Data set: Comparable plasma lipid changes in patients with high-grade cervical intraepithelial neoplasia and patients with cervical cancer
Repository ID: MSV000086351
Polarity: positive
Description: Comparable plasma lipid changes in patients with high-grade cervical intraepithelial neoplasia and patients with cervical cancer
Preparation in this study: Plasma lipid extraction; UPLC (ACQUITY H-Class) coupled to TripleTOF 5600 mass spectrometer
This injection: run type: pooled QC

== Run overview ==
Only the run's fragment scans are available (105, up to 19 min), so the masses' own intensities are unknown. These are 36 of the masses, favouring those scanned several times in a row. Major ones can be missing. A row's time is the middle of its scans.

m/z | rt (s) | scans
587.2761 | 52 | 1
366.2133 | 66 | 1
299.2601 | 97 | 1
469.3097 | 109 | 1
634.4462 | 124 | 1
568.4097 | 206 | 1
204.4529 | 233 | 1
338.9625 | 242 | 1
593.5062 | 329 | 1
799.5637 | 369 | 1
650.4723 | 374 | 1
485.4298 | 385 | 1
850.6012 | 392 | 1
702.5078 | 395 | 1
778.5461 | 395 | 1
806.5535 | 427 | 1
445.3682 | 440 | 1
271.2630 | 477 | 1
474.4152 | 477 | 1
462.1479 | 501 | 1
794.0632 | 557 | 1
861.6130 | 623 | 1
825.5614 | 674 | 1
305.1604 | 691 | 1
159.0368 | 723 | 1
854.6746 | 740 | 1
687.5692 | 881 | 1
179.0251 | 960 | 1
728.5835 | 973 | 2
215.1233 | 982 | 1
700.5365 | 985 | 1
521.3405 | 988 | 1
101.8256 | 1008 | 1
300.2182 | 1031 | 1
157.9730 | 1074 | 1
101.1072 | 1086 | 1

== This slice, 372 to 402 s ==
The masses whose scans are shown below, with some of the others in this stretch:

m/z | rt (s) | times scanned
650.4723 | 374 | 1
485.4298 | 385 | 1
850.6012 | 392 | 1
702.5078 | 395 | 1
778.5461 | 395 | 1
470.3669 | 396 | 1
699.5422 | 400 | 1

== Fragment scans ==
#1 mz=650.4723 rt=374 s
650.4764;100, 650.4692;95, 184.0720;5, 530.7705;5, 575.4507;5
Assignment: Likely formula C34H68NO8P ([M+H]+, ion C34H69NO8P+).

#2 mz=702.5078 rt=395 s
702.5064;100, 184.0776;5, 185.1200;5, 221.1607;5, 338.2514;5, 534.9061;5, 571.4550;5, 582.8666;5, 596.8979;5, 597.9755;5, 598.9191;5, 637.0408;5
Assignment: Tentative composition C38H73NO8P+.

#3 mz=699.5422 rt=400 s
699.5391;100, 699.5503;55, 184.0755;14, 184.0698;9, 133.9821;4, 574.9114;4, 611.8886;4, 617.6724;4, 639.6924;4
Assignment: Probably SM 34:3;O2, C39H75N2O6P, as [M+H]+.

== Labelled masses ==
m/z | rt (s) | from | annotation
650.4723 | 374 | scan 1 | probably C34H68NO8P [M+H]+
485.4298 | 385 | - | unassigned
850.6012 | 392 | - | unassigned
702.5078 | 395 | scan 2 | tentatively C38H73NO8P+
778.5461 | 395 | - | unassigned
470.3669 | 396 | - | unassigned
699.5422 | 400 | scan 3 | likely SM 34:3;O2, C39H75N2O6P [M+H]+